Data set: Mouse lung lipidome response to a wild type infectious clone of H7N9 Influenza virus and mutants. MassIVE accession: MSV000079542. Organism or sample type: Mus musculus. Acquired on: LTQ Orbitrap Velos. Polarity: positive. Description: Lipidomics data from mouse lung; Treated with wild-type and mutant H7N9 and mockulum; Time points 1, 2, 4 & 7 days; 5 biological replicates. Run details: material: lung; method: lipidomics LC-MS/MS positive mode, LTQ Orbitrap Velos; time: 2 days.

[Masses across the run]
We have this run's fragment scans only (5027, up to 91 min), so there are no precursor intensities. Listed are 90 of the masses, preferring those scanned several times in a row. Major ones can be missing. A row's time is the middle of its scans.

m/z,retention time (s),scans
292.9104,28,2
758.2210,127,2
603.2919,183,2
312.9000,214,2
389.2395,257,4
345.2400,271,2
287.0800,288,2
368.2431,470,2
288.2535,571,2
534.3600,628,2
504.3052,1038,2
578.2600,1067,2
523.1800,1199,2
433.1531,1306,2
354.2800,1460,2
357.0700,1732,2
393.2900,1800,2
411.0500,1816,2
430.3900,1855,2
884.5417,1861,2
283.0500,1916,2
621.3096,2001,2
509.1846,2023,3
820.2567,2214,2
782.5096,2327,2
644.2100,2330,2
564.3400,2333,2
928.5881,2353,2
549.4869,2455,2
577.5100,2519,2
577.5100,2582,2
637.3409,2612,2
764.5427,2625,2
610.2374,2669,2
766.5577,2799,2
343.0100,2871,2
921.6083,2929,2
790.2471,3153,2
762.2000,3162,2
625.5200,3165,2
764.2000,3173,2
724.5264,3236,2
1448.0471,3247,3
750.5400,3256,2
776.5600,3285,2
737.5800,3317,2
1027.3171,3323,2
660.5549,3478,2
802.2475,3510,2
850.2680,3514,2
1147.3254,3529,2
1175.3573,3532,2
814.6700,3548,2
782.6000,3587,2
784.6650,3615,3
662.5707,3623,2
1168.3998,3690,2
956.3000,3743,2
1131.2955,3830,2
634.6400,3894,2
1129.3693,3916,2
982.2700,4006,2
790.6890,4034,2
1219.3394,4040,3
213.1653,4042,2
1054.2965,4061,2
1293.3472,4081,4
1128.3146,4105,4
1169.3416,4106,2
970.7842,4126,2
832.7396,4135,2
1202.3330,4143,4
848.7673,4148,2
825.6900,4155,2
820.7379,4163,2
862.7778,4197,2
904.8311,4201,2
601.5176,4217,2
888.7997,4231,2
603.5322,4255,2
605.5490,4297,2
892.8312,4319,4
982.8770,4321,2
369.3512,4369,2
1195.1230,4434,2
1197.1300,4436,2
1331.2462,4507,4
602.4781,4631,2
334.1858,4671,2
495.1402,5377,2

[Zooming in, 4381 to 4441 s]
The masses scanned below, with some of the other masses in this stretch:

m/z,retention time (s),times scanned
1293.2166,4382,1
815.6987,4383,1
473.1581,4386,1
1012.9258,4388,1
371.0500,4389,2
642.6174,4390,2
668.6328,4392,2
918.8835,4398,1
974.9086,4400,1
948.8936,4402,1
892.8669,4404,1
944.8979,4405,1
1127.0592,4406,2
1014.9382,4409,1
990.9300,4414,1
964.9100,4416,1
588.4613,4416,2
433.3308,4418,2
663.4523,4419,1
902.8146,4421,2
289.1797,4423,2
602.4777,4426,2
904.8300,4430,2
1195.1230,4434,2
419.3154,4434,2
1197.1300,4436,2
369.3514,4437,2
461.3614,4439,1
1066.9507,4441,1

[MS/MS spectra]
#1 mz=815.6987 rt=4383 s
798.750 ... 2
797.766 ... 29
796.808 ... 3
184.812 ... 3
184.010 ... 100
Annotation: Best ion formula, uncertain: C47H96N2O6P+.

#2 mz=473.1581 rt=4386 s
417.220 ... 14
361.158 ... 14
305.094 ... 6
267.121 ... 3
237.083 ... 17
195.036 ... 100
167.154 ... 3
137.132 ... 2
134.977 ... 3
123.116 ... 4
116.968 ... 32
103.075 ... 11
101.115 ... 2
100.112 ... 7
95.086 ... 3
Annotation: Low-mass fragments fit 103.075 C5H11O2+, 100.112 C6H14N+. Formula: undetermined. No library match.

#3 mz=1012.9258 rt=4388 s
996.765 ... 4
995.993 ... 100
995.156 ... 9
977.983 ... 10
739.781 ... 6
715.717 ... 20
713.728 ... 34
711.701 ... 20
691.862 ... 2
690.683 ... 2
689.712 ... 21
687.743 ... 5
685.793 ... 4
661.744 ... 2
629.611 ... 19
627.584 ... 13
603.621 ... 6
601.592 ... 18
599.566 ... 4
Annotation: The ion is C65H122NO6+. This scan alone may not settle the call.

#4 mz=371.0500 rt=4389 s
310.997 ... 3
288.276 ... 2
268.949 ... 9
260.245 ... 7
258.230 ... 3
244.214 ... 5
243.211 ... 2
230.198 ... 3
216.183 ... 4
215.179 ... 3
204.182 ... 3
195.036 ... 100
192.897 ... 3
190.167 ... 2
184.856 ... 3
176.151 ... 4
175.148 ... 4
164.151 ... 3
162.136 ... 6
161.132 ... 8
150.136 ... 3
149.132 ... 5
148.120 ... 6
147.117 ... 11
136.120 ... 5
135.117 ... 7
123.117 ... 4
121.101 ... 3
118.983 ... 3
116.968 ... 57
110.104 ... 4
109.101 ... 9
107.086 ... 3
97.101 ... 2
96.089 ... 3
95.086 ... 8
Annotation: Low-mass fragments fit 161.132 C12H17+, 149.132 C11H17+, 147.117 C11H15+, 135.117 C10H15+, 109.101 C8H13+, 95.086 C7H11+. Formula: undetermined. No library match.

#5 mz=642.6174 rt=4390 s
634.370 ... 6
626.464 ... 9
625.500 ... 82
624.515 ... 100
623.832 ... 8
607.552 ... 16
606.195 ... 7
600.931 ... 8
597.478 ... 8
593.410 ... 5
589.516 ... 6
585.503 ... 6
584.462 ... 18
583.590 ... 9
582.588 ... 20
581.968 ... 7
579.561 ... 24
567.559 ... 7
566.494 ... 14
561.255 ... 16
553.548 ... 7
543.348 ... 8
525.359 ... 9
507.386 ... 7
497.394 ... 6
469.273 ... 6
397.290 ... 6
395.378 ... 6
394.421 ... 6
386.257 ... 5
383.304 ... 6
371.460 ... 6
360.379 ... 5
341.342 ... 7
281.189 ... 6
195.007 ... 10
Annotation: The ion is C43H80NO2+. This scan alone may not settle the call.

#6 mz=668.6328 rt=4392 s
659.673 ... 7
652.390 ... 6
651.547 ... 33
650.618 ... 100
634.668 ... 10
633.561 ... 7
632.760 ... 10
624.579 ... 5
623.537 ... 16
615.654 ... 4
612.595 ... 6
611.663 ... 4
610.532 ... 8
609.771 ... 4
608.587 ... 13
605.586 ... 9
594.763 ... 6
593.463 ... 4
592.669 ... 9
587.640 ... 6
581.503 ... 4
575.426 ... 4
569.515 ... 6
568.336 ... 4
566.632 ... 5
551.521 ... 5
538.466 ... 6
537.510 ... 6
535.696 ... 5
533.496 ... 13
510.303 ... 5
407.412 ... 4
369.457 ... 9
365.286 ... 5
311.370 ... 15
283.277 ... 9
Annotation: Best ion formula, uncertain: C45H82NO2+.

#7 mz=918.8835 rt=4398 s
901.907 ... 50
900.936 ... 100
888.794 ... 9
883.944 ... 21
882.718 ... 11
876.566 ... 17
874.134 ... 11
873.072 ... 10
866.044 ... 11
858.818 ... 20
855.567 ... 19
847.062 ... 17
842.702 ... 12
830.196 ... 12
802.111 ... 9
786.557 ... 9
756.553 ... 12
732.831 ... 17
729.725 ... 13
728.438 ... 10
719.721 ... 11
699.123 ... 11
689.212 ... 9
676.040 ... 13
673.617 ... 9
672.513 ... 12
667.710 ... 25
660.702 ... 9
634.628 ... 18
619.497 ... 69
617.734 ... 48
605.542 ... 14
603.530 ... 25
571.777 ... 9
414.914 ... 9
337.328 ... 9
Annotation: Best ion formula, uncertain: C59H116NO5+.

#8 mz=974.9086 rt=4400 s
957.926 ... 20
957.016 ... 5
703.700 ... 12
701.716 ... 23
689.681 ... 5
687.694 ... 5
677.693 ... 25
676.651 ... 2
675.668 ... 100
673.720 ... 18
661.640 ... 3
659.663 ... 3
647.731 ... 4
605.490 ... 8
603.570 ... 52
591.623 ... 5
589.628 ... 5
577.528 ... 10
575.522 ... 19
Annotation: Best ion formula, uncertain: C62H120NO6+.
Peaks:
  701.716 = C48H93O2+
  689.681 = C46H89O3+
  675.668 = C45H87O3+
  673.720 = C47H93O+
  603.570 = C40H75O3+
  589.628 = C41H81O+

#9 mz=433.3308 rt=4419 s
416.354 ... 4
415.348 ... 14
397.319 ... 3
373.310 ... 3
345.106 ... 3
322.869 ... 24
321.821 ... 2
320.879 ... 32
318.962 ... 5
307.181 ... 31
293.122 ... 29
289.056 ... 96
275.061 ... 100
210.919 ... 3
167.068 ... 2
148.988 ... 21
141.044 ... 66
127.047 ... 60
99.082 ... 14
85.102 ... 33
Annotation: Low-mass fragments fit 141.044 C9H5N2+, 85.102 C6H13+. Formula: undetermined. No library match.

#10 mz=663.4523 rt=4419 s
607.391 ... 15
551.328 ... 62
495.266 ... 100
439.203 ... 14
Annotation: Likely Tris(2,4-di-tert-butylphenyl)phosphate, CC(C)(C)c1ccc(OP(=O)(Oc2ccc(C(C)(C)C)cc2C(C)(C)C)Oc2ccc(C(C)(C)C)cc2C(C)(C)C)c(C(C)(C)C)c1 (C42H63O4P, [M+H]+). Class: Organic phosphoric acids and derivatives.
Possible structures for C42H63O4P [M+H]+ (probability):
  Tris(2,4-di-tert-butylphenyl)phosphate, CC(C)(C)c1ccc(OP(=O)(Oc2ccc(C(C)(C)C)cc2C(C)(C)C)Oc2ccc(C(C)(C)C)cc2C(C)(C)C)c(C(C)(C)C)c1: 0.80
  tris(3,5-ditert-butylphenyl) phosphate, CC(C)(C)c1cc(OP(=O)(Oc2cc(C(C)(C)C)cc(C(C)(C)C)c2)Oc2cc(C(C)(C)C)cc(C(C)(C)C)c2)cc(C(C)(C)C)c1: 0.04
  other: 0.16
Peaks:
  607.391 = C38H56O4P+ loss of C4H8
  551.328 = C34H48O4P+
  495.266 = C30H40O4P+
  439.203 = C26H32O4P+

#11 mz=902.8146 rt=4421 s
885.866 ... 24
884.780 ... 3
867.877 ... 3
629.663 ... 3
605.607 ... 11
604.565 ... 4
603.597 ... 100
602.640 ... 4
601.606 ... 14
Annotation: The ion is C57H108NO6+. Class: Glycerolipids.
Peaks:
  604.565 = C39H74NO3+

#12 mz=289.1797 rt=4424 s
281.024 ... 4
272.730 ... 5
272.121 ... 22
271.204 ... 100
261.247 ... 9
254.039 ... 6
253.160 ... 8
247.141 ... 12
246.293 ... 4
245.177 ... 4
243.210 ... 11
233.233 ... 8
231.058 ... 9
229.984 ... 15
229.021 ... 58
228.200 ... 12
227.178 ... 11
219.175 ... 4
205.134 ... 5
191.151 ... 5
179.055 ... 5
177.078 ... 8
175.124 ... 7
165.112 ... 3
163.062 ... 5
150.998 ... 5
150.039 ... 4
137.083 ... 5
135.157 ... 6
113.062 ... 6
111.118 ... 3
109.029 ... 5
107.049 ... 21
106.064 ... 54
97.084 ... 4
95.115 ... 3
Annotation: Low-mass fragments fit 107.049 C7H7O+. Formula: undetermined. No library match.

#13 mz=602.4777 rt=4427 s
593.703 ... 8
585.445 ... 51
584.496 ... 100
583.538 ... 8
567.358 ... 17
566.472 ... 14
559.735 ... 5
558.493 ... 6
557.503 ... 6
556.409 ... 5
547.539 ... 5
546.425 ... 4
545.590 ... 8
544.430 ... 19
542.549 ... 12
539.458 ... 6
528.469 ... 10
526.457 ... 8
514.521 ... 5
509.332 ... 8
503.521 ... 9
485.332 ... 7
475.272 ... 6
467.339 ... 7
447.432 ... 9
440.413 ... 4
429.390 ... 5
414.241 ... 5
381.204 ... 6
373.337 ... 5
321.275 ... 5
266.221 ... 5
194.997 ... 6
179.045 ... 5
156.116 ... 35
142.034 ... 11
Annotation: Best ion formula, uncertain: C37H64NO5+. This scan alone may not settle the call.

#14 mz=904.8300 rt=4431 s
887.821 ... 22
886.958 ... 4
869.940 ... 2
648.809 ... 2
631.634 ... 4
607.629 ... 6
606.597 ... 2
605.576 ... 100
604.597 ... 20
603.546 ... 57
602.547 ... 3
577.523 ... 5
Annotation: Best ion formula, uncertain: C57H110NO6+.

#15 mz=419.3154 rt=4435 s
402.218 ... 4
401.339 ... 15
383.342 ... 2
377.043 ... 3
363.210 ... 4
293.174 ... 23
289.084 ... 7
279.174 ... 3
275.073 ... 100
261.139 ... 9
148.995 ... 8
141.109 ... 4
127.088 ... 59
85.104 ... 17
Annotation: The ion is C26H43O4+. This scan alone may not settle the call. Some main peaks are unassigned, so the spectrum may be mixed.

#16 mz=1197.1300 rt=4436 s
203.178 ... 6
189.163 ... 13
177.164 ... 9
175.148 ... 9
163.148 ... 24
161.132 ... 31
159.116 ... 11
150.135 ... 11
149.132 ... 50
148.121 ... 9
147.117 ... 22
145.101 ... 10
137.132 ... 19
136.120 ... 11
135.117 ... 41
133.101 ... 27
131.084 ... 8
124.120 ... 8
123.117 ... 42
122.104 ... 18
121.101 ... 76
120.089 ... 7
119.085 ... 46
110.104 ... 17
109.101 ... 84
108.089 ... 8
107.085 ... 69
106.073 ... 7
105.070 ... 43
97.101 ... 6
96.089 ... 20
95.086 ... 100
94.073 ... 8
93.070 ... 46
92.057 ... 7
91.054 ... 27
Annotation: Low-mass fragments fit 163.148 C12H19+, 161.132 C12H17+, 159.116 C12H15+, 149.132 C11H17+, 147.117 C11H15+, 145.101 C11H13+, 137.132 C10H17+, 135.117 C10H15+, 133.101 C10H13+, 123.117 C9H15+, 121.101 C9H13+, 119.085 C9H11+, 109.101 C8H13+, 107.085 C8H11+, 105.070 C8H9+, 97.101 C7H13+, 95.086 C7H11+, 93.070 C7H9+, 91.054 C7H7+. Often a marker: 91.054 (benzyl or tropylium); isomers are possible. Formula: undetermined. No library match.

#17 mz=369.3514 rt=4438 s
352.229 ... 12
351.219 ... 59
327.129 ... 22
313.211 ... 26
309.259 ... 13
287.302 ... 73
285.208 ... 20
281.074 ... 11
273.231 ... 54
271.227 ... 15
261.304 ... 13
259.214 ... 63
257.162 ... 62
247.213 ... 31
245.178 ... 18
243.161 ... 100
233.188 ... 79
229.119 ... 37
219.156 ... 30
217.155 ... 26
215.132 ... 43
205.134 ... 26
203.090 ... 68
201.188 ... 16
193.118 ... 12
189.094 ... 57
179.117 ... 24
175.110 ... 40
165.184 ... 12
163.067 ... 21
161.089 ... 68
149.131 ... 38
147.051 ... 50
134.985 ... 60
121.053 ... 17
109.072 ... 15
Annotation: The ion is C27H45+. This scan alone may not settle the call. Some main peaks are unassigned, so the spectrum may be mixed.

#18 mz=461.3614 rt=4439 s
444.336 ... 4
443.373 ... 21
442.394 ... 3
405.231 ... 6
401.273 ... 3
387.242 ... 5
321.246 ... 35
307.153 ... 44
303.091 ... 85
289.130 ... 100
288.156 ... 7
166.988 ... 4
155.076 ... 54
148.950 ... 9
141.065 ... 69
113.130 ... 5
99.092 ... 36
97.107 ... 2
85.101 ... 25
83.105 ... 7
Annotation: Low-mass fragments fit 141.065 C6H9N2O2+, 85.101 C6H13+. Formula: undetermined. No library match.

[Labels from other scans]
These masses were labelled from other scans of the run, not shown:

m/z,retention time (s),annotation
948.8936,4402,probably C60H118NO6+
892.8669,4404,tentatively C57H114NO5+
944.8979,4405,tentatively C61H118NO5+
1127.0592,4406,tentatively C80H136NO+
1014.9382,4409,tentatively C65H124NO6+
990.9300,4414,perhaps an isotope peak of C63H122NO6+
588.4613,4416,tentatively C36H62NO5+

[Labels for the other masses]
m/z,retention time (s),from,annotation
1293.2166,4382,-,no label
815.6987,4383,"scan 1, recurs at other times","tentatively C47H96N2O6P+ (perhaps background, or a peak's tail)"
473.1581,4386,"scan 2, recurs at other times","no label (perhaps background, or a peak's tail)"
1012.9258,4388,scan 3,probably C65H122NO6+
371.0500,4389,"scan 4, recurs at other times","no label (perhaps background, or a peak's tail)"
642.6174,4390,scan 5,probably C43H80NO2+
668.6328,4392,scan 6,tentatively C45H82NO2+
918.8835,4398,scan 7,tentatively C59H116NO5+
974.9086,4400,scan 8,tentatively C62H120NO6+
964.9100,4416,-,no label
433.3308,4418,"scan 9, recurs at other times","no label (perhaps background, or a peak's tail)"
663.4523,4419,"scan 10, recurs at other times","likely Tris(2,4-di-tert-butylphenyl)phosphate, C42H63O4P [M+H]+, usually a lab contaminant (perhaps background, or a peak's tail)"
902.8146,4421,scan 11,C57H108NO6+
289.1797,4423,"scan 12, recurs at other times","no label (perhaps background, or a peak's tail)"
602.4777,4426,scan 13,tentatively C37H64NO5+
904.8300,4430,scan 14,tentatively C57H110NO6+
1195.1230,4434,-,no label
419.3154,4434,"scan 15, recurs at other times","probably C26H43O4+ (the spectrum may be mixed) (perhaps background, or a peak's tail)"
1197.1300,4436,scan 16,no label
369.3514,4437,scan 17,probably C27H45+ (the spectrum may be mixed)
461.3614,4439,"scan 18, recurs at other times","no label (perhaps background, or a peak's tail)"
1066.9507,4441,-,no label